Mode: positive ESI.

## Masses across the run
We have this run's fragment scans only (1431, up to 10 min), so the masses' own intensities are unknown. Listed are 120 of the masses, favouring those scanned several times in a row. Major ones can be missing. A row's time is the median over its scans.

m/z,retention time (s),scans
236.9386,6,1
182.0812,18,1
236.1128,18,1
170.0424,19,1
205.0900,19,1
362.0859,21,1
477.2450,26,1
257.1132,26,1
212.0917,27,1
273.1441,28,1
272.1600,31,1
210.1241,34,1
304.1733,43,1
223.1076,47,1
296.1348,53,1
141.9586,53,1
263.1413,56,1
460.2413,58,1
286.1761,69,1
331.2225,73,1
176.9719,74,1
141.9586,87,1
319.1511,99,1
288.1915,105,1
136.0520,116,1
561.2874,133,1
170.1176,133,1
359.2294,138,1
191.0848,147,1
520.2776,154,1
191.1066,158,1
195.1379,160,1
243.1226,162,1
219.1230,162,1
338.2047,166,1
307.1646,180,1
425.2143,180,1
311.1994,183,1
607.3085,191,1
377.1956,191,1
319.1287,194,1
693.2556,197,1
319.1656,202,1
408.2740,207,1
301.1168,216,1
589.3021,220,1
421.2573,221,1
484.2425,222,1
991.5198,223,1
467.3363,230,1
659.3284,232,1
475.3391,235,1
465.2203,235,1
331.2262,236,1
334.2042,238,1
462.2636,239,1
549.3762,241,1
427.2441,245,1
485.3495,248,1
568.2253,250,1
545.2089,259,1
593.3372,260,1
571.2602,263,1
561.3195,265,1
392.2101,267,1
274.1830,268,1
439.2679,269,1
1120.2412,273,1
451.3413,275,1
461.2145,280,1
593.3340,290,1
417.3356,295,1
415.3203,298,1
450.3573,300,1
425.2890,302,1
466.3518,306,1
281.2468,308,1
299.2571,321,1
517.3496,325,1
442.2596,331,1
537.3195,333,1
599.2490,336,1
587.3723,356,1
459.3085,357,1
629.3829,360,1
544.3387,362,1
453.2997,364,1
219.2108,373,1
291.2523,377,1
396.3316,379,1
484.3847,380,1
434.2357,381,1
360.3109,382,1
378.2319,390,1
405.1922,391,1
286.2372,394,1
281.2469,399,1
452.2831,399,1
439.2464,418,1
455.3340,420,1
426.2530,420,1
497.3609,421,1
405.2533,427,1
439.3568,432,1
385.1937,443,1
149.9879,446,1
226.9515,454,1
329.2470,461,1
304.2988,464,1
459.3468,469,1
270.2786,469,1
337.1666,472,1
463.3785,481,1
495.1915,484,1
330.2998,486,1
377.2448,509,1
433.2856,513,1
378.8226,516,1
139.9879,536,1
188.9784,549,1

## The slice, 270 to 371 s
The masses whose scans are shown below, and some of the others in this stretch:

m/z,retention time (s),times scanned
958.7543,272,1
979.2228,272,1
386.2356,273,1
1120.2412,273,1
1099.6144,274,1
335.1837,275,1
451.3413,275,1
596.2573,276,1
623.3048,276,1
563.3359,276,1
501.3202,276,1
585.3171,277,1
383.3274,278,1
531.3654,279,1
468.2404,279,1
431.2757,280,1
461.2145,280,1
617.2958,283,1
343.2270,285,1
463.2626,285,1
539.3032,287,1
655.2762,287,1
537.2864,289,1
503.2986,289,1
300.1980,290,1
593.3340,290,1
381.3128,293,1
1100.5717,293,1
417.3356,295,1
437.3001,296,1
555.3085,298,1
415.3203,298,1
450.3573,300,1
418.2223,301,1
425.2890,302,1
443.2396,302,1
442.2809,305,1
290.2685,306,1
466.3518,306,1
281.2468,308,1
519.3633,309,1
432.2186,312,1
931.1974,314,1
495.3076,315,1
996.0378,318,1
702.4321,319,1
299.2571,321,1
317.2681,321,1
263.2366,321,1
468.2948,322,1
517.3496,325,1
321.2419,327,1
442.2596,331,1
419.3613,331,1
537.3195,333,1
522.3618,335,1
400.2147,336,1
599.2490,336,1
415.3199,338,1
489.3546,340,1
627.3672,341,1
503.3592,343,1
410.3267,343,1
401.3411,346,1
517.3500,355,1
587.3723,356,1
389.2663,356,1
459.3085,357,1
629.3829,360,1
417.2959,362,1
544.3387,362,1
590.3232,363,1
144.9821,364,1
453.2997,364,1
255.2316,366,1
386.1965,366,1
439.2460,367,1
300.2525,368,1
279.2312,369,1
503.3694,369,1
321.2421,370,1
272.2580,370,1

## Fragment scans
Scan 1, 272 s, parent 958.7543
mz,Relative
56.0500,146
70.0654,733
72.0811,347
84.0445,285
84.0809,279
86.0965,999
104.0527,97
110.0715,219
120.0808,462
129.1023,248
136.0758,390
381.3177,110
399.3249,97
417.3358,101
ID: Low-mass fragments fit 136.0758 C8H10NO+, 129.1023 C6H13N2O+, 120.0808 C8H10N+, 86.0965 C5H12N+, 84.0809 C5H10N+, 84.0445 C4H6NO+, 72.0811 C4H10N+, 70.0654 C4H8N+, 56.0500 C3H6N+.

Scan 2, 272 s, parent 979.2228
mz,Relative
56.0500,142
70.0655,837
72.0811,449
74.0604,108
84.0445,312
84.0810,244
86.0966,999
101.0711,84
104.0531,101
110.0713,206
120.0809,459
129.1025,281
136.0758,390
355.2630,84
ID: Low-mass fragments fit 136.0758 C8H10NO+, 129.1025 C6H13N2O+, 120.0809 C8H10N+, 101.0711 C4H9N2O+, 86.0966 C5H12N+, 84.0810 C5H10N+, 84.0445 C4H6NO+, 74.0604 C3H8NO+, 72.0811 C4H10N+, 70.0655 C4H8N+, 56.0500 C3H6N+.

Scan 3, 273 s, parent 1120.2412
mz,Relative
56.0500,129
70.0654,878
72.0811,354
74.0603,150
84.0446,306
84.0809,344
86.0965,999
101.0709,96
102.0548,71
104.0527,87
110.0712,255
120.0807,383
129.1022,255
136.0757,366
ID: Low-mass fragments fit 136.0757 C8H10NO+, 120.0807 C8H10N+, 110.0712 C5H8N3+, 102.0548 C4H8NO2+, 101.0709 C4H9N2O+, 86.0965 C5H12N+, 84.0809 C5H10N+, 84.0446 C4H6NO+, 74.0603 C3H8NO+, 72.0811 C4H10N+, 70.0654 C4H8N+, 56.0500 C3H6N+.

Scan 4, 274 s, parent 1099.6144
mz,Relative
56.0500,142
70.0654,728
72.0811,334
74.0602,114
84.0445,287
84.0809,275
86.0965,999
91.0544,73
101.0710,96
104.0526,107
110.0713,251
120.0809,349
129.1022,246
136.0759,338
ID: Low-mass fragments fit 136.0759 C8H10NO+, 120.0809 C8H10N+, 110.0713 C5H8N3+, 101.0710 C4H9N2O+, 91.0544 C7H7+, 86.0965 C5H12N+, 84.0809 C5H10N+, 84.0445 C4H6NO+, 74.0602 C3H8NO+, 72.0811 C4H10N+, 70.0654 C4H8N+, 56.0500 C3H6N+.

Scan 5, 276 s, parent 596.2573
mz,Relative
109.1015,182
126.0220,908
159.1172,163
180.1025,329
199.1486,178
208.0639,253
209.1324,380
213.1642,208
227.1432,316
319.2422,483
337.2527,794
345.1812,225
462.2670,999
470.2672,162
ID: [M+H]+ of C26H45NO10S2; a weak lead is 3-Sulfocholyltaurine, CC(CCC(=O)NCCS(=O)(=O)O)C1CCC2C3C(O)CC4CC(OS(=O)(=O)O)CCC4(C)C3CC(O)C12C or something close to it.
Peak assignments:
337.2527 C24H33O+
319.2422 C24H31+
227.1432 C16H19O+
213.1642 C16H21+
209.1324 C16H17+
208.0639 C7H14NO4S+
199.1486 C15H19+
180.1025 C10H14NO2+
159.1172 C12H15+
126.0220 C2H8NO3S+
109.1015 C8H13+
Ranked candidates for C26H45NO10S2 [M+H]+:
0.11 3-Sulfocholyltaurine, CC(CCC(=O)NCCS(=O)(=O)O)C1CCC2C3C(O)CC4CC(OS(=O)(=O)O)CCC4(C)C3CC(O)C12C
0.08 CC(CCC(=O)NCCS(=O)(=O)O)C1CCC2C3C(OS(=O)(=O)O)CC4CC(O)CCC4(C)C3CC(O)C12C
0.03 CC(CCC(=O)NCCS(=O)(=O)O)C1CCC2C3C(OS(=O)(=O)O)C(O)C4CC(O)CCC4(C)C3CCC12C
0.78 none of these

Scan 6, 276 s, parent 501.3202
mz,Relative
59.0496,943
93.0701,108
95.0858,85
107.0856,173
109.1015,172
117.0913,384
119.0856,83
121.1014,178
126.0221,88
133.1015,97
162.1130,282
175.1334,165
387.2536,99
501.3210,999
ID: Ion formula probably C30H45O6+.
Peak assignments:
501.3210 C30H45O6+ (precursor)
387.2536 C24H35O4+
175.1334 C9H19O3+
133.1015 C10H13+
121.1014 C9H13+
119.0856 C9H11+
117.0913 C6H13O2+
109.1015 C8H13+
107.0856 C8H11+
95.0858 C7H11+
93.0701 C7H9+
59.0496 C3H7O+

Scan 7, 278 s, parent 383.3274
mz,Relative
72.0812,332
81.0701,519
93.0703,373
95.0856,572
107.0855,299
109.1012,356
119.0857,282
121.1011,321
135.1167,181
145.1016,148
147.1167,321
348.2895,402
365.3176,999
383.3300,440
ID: C22H43N2O3+; most likely C22H42N2O3 as [M+H]+. No structure assigned. A better scan would help confirm this.
Peak assignments:
383.3300 C22H43N2O3+ (precursor)
365.3176 C22H41N2O2+ (loss of H2O)
348.2895 C22H38NO2+ (loss of H2O + NH3)
147.1167 C11H15+
145.1016 C11H13+
135.1167 C10H15+
121.1011 C9H13+
119.0857 C9H11+
109.1012 C8H13+
107.0855 C8H11+
95.0856 C7H11+
93.0703 C7H9+
81.0701 C6H9+
72.0812 C4H10N+

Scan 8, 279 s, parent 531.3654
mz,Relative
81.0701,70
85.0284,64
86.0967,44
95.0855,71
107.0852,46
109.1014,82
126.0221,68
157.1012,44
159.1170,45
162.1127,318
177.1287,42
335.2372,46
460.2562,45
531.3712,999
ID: Low-mass fragments fit 162.1127 C7H16NO3+, 159.1170 C12H15+, 157.1012 C12H13+, 109.1014 C8H13+, 107.0852 C8H11+, 95.0855 C7H11+, 86.0967 C5H12N+, 85.0284 C4H5O2+, 81.0701 C6H9+.

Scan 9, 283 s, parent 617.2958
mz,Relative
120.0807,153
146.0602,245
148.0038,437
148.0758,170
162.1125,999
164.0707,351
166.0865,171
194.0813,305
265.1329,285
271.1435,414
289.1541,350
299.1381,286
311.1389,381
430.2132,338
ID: Ion formula probably C34H41N4O7+.
Peak assignments:
430.2132 C26H28N3O3+
311.1389 C18H19N2O3+
299.1381 C17H19N2O3+
289.1541 C16H21N2O3+
271.1435 C16H19N2O2+
265.1329 C17H17N2O+
194.0813 C10H12NO3+
166.0865 C9H12NO2+
164.0707 C9H10NO2+
162.1125 C7H16NO3+
148.0758 C9H10NO+
146.0602 C9H8NO+
120.0807 C8H10N+

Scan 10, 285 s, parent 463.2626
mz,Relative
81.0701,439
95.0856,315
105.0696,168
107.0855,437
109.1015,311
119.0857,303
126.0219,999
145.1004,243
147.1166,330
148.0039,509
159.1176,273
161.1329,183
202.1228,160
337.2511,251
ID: Low-mass fragments fit 161.1329 C12H17+, 159.1176 C12H15+, 147.1166 C11H15+, 145.1004 C11H13+, 119.0857 C9H11+, 109.1015 C8H13+, 107.0855 C8H11+, 105.0696 C8H9+, 95.0856 C7H11+, 81.0701 C6H9+.

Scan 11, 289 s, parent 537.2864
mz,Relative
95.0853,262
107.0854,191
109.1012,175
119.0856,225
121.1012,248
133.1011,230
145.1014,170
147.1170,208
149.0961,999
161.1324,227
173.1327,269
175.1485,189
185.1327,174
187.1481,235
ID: Low-mass fragments fit 173.1327 C13H17+, 161.1324 C12H17+, 147.1170 C11H15+, 145.1014 C11H13+, 133.1011 C10H13+, 121.1012 C9H13+, 119.0856 C9H11+, 109.1012 C8H13+, 107.0854 C8H11+, 95.0853 C7H11+. Ranked ion formulas (unconfirmed): C32H41O7+ 0.17.

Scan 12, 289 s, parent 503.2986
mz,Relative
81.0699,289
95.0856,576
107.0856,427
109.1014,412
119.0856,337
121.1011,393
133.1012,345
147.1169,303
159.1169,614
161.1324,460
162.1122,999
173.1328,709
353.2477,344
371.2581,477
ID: The ion is C29H43O7+. A better scan would help confirm this.
Peak assignments:
371.2581 C24H35O3+
353.2477 C24H33O2+
173.1328 C13H17+
161.1324 C12H17+
159.1169 C12H15+
147.1169 C11H15+
133.1012 C10H13+
121.1011 C9H13+
119.0856 C9H11+
109.1014 C8H13+
107.0856 C8H11+
95.0856 C7H11+
81.0699 C6H9+

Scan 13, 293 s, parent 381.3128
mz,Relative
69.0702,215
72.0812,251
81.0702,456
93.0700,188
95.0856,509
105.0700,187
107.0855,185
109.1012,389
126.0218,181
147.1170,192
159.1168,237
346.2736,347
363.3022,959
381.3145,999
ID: Precursor loses H2O to 363.3022. Ranked ion formulas (unconfirmed): C22H41N2O3+ 0.61. The first would be C22H40N2O3 as [M+H]+. Under C22H41N2O3+: peaks explained: 363.3022 C22H39N2O2+, 346.2736 C22H36NO2+, 159.1168 C12H15+, 147.1170 C11H15+, 109.1012 C8H13+, 107.0855 C8H11+, 105.0700 C8H9+, 95.0856 C7H11+, 93.0700 C7H9+, 81.0702 C6H9+, 72.0812 C4H10N+, 69.0702 C5H9+.

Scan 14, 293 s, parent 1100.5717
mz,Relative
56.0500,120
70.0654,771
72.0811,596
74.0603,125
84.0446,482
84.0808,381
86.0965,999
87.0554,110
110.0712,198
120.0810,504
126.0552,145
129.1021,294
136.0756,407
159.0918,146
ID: Low-mass fragments fit 159.0918 C10H11N2+, 126.0552 C6H8NO2+, 120.0810 C8H10N+, 110.0712 C5H8N3+, 87.0554 C3H7N2O+, 86.0965 C5H12N+, 84.0808 C5H10N+, 84.0446 C4H6NO+, 74.0603 C3H8NO+, 72.0811 C4H10N+, 70.0654 C4H8N+, 56.0500 C3H6N+.

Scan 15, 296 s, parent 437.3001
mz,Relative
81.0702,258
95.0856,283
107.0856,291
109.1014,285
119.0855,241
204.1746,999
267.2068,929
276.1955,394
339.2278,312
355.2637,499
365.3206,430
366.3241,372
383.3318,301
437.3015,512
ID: C24H41N2O5+; most likely C24H40N2O5 as [M+H]+. No structure assigned.
Peak assignments:
437.3015 C24H41N2O5+ (precursor)
339.2278 C18H31N2O4+ (loss of C6H10O)
276.1955 C17H26NO2+
267.2068 C15H27N2O2+
204.1746 C14H22N+
119.0855 C9H11+
109.1014 C8H13+
107.0856 C8H11+
95.0856 C7H11+
81.0702 C6H9+

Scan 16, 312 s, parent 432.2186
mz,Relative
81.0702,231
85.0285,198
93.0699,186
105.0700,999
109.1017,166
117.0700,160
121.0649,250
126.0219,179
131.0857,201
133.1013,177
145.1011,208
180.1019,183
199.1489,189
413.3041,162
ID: Low-mass fragments fit 145.1011 C11H13+, 133.1013 C10H13+, 131.0857 C10H11+, 121.0649 C8H9O+, 117.0700 C9H9+, 109.1017 C8H13+, 105.0700 C8H9+, 93.0699 C7H9+, 85.0285 C4H5O2+, 81.0702 C6H9+. Ranked ion formulas (unconfirmed): C24H34NO4S+ 0.17. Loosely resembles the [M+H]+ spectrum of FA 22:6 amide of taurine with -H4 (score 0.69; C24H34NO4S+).

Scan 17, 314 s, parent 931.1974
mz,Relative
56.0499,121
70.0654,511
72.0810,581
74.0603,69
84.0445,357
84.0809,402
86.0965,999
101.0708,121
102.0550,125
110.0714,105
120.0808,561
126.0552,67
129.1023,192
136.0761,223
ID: Low-mass fragments fit 136.0761 C8H10NO+, 129.1023 C6H13N2O+, 126.0552 C6H8NO2+, 120.0808 C8H10N+, 102.0550 C4H8NO2+, 101.0708 C4H9N2O+, 86.0965 C5H12N+, 84.0809 C5H10N+, 84.0445 C4H6NO+, 74.0603 C3H8NO+, 72.0810 C4H10N+, 70.0654 C4H8N+, 56.0499 C3H6N+.

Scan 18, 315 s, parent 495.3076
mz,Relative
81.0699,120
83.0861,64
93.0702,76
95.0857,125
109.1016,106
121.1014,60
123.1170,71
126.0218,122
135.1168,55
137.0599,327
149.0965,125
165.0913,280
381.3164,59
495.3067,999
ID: C29H44NaO5+; most likely C29H44O5 as [M+Na]+. No structure assigned. Another ion of the same compound would help confirm this.
Peak assignments:
495.3067 C29H44NaO5+ (precursor)
381.3164 C27H41O+
165.0913 C10H13O2+
149.0965 C10H13O+
137.0599 C8H9O2+
135.1168 C10H15+
123.1170 C9H15+
121.1014 C9H13+
109.1016 C8H13+
95.0857 C7H11+
93.0702 C7H9+
83.0861 C6H11+
81.0699 C6H9+

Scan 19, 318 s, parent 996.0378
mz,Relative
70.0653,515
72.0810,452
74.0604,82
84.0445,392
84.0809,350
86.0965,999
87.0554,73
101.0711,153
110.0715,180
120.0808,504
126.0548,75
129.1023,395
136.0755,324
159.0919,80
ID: Low-mass fragments fit 159.0919 C10H11N2+, 129.1023 C6H13N2O+, 120.0808 C8H10N+, 101.0711 C4H9N2O+, 87.0554 C3H7N2O+, 86.0965 C5H12N+, 84.0809 C5H10N+, 84.0445 C4H6NO+, 74.0604 C3H8NO+, 72.0810 C4H10N+, 70.0653 C4H8N+.

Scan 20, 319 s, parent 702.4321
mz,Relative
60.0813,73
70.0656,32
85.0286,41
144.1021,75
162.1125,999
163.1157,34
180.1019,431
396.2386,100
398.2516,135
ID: Low-mass fragments fit 144.1021 C7H14NO2+, 60.0813 C3H10N+.

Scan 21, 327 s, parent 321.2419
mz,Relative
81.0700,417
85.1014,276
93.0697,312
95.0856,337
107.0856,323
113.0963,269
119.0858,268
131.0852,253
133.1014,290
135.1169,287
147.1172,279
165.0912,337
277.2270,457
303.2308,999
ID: C20H33O3+; most likely C20H32O3 as [M+H]+. No structure assigned.
Peak assignments:
303.2308 C20H31O2+ (loss of H2O)
165.0912 C10H13O2+
147.1172 C11H15+
135.1169 C10H15+
133.1014 C10H13+
131.0852 C10H11+
119.0858 C9H11+
113.0963 C7H13O+
107.0856 C8H11+
95.0856 C7H11+
93.0697 C7H9+
85.1014 C6H13+
81.0700 C6H9+

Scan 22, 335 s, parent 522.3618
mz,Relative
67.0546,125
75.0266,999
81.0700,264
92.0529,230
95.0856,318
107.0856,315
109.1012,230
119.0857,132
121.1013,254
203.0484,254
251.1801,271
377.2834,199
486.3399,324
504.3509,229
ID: Ion formula probably C30H52NO4S+.
Peak assignments:
504.3509 C30H50NO3S+ (loss of H2O)
486.3399 C30H48NO2S+ (loss of 2 H2O)
377.2834 C27H37O+
251.1801 C19H23+
121.1013 C9H13+
119.0857 C9H11+
109.1012 C8H13+
107.0856 C8H11+
95.0856 C7H11+
92.0529 C3H10NS+
81.0700 C6H9+
75.0266 C3H7S+
67.0546 C5H7+

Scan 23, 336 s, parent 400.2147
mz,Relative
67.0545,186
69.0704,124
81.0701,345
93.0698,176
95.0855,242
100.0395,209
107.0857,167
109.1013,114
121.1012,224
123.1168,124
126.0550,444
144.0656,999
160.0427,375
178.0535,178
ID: Ion formula probably C20H34NO5S+.
Peak assignments:
178.0535 C6H12NO3S+
160.0427 C6H10NO2S+
144.0656 C6H10NO3+
126.0550 C6H8NO2+
123.1168 C9H15+
121.1012 C9H13+
109.1013 C8H13+
107.0857 C8H11+
100.0395 C4H6NO2+
95.0855 C7H11+
93.0698 C7H9+
81.0701 C6H9+
69.0704 C5H9+
67.0545 C5H7+

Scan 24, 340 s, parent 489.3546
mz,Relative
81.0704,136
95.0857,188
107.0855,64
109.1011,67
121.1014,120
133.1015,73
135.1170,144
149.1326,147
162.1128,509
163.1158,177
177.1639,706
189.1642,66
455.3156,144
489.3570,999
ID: Low-mass fragments fit 162.1128 C7H16NO3+, 149.1326 C11H17+, 135.1170 C10H15+, 133.1015 C10H13+, 121.1014 C9H13+, 109.1011 C8H13+, 107.0855 C8H11+, 95.0857 C7H11+, 81.0704 C6H9+.

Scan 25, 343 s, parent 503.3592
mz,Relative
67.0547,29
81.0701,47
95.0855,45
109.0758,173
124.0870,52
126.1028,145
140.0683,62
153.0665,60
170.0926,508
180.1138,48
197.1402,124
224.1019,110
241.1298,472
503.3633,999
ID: Low-mass fragments fit 109.0758 C6H9N2+, 95.0855 C7H11+, 81.0701 C6H9+, 67.0547 C5H7+. Ranked ion formulas (unconfirmed): C28H47N4O4+ 0.14.

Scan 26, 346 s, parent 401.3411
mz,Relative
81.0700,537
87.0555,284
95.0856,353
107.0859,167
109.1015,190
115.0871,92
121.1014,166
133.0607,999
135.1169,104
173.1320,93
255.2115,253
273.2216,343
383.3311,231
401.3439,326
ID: The ion is C27H45O2+.
Peak assignments:
401.3439 C27H45O2+ (precursor)
383.3311 C27H43O+ (loss of H2O)
273.2216 C19H29O+
255.2115 C19H27+
173.1320 C13H17+
135.1169 C10H15+
121.1014 C9H13+
109.1015 C8H13+
107.0859 C8H11+
95.0856 C7H11+
81.0700 C6H9+

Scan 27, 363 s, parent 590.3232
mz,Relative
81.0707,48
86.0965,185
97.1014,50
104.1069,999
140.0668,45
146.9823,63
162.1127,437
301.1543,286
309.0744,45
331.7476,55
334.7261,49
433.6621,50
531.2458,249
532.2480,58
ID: A weak lead: LPC 22:6, C30H50NO7P, [M+Na]+.
Peak assignments:
531.2458 C27H41NaO7P+ (loss of C3H9N)
301.1543 C13H27NaO4P+
162.1127 C7H16NO3+
146.9823 C2H5NaO4P+
104.1069 C5H14NO+
97.1014 C7H13+
86.0965 C5H12N+
81.0707 C6H9+

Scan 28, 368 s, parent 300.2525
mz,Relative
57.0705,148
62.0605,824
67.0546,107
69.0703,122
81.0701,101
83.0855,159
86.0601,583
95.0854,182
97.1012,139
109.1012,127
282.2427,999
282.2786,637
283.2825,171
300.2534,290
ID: C17H34NO3+; most likely C17H33NO3 as [M+H]+. No structure assigned.
Peak assignments:
300.2534 C17H34NO3+ (precursor)
282.2427 C17H32NO2+ (loss of H2O)
109.1012 C8H13+
97.1012 C7H13+
95.0854 C7H11+
86.0601 C4H8NO+
83.0855 C6H11+
81.0701 C6H9+
69.0703 C5H9+
67.0546 C5H7+
62.0605 C2H8NO+
57.0705 C4H9+
Ranked candidates for C17H33NO3 [M+H]+:
0.06 CCCCCCCCCCCCC(=O)CC(=O)NCCO (in silico)
0.03 2-[methyl(tetradecanoyl)amino]acetic acid, CCCCCCCCCCCCCC(=O)N(C)CC(=O)O
0.03 CCCCC(=O)CCCCCCCCCC(=O)NCCO (in silico)
0.88 none of these

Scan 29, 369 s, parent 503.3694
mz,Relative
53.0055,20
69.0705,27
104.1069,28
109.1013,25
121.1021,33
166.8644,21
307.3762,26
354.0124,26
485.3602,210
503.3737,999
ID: Precursor loses H2O to 485.3602. Ranked ion formulas (unconfirmed): C26H51N2O7+ 0.68. The first would be C26H50N2O7 as [M+H]+. Under C26H51N2O7+: assigned product ions: 485.3602 C26H49N2O6+, 121.1021 C9H13+, 109.1013 C8H13+, 104.1069 C5H14NO+, 69.0705 C5H9+.

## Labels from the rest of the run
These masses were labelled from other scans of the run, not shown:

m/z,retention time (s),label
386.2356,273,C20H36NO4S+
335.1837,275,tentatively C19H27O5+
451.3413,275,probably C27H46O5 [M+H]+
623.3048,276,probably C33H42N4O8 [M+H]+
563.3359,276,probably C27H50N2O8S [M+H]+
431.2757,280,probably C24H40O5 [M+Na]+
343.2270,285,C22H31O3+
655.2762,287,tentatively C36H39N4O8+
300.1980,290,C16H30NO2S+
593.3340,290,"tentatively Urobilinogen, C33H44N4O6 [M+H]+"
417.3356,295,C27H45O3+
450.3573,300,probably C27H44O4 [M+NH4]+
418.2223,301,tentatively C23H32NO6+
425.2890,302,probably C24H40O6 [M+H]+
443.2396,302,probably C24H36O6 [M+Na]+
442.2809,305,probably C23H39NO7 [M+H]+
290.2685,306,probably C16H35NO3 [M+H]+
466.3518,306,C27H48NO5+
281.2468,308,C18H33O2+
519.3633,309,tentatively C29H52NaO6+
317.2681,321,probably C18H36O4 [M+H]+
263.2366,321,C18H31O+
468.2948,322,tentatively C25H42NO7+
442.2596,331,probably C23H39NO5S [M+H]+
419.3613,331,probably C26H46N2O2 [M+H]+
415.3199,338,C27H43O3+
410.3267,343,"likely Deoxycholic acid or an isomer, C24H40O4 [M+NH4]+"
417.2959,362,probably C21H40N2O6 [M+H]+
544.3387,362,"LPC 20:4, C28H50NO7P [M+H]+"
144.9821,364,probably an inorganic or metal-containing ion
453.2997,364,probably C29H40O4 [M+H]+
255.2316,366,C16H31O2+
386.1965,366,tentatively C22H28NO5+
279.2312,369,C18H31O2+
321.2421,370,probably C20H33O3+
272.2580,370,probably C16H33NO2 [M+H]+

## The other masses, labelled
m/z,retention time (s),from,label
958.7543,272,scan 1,not assigned
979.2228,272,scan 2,not assigned
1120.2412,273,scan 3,not assigned
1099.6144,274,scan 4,not assigned
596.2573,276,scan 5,"tentatively 3-Sulfocholyltaurine or an isomer, C26H45NO10S2 [M+H]+"
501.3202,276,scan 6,tentatively C30H45O6+
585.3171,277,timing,probably [M+Na]+ of the molecule that gives 563.3359 (C27H50N2O8S)
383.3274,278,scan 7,probably C22H42N2O3 [M+H]+
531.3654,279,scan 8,not assigned
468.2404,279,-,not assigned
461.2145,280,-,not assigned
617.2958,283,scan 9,tentatively C34H41N4O7+
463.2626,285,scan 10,not assigned
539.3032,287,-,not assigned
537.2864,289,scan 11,not assigned
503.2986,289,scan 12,probably C29H43O7+
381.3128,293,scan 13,not assigned
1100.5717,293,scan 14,not assigned
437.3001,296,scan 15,probably C24H40N2O5 [M+H]+
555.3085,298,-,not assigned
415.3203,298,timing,probably [M+H-H2O]+ of the molecule that gives 450.3573 (C27H44O4)
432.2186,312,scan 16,not assigned
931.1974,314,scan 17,not assigned
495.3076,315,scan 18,probably C29H44O5 [M+Na]+
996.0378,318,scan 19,not assigned
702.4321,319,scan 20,not assigned
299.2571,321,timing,probably [M+H-H2O]+ of the molecule that gives 317.2681 (C18H36O4)
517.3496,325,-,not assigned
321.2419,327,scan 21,probably C20H32O3 [M+H]+
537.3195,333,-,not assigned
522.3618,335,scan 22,tentatively C30H52NO4S+
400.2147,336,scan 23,tentatively C20H34NO5S+
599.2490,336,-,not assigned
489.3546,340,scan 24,not assigned
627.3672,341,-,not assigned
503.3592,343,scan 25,not assigned
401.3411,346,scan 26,C27H45O2+
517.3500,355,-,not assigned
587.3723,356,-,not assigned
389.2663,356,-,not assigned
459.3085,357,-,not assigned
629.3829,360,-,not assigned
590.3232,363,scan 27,"tentatively LPC 22:6, C30H50NO7P [M+Na]+"
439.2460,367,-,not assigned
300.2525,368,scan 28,probably C17H33NO3 [M+H]+
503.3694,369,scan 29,not assigned

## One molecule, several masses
- At 276 s, 2 masses probably come from one molecule, C27H50N2O8S: 563.3359 [M+H]+ and 585.3171 [M+Na]+.
- At 300 s, 2 masses probably come from one molecule, C27H44O4: 450.3573 [M+NH4]+ and 415.3203 [M+H-H2O]+.
- At 321 s, 2 masses probably come from one molecule, C18H36O4: 317.2681 [M+H]+ and 299.2571 [M+H-H2O]+.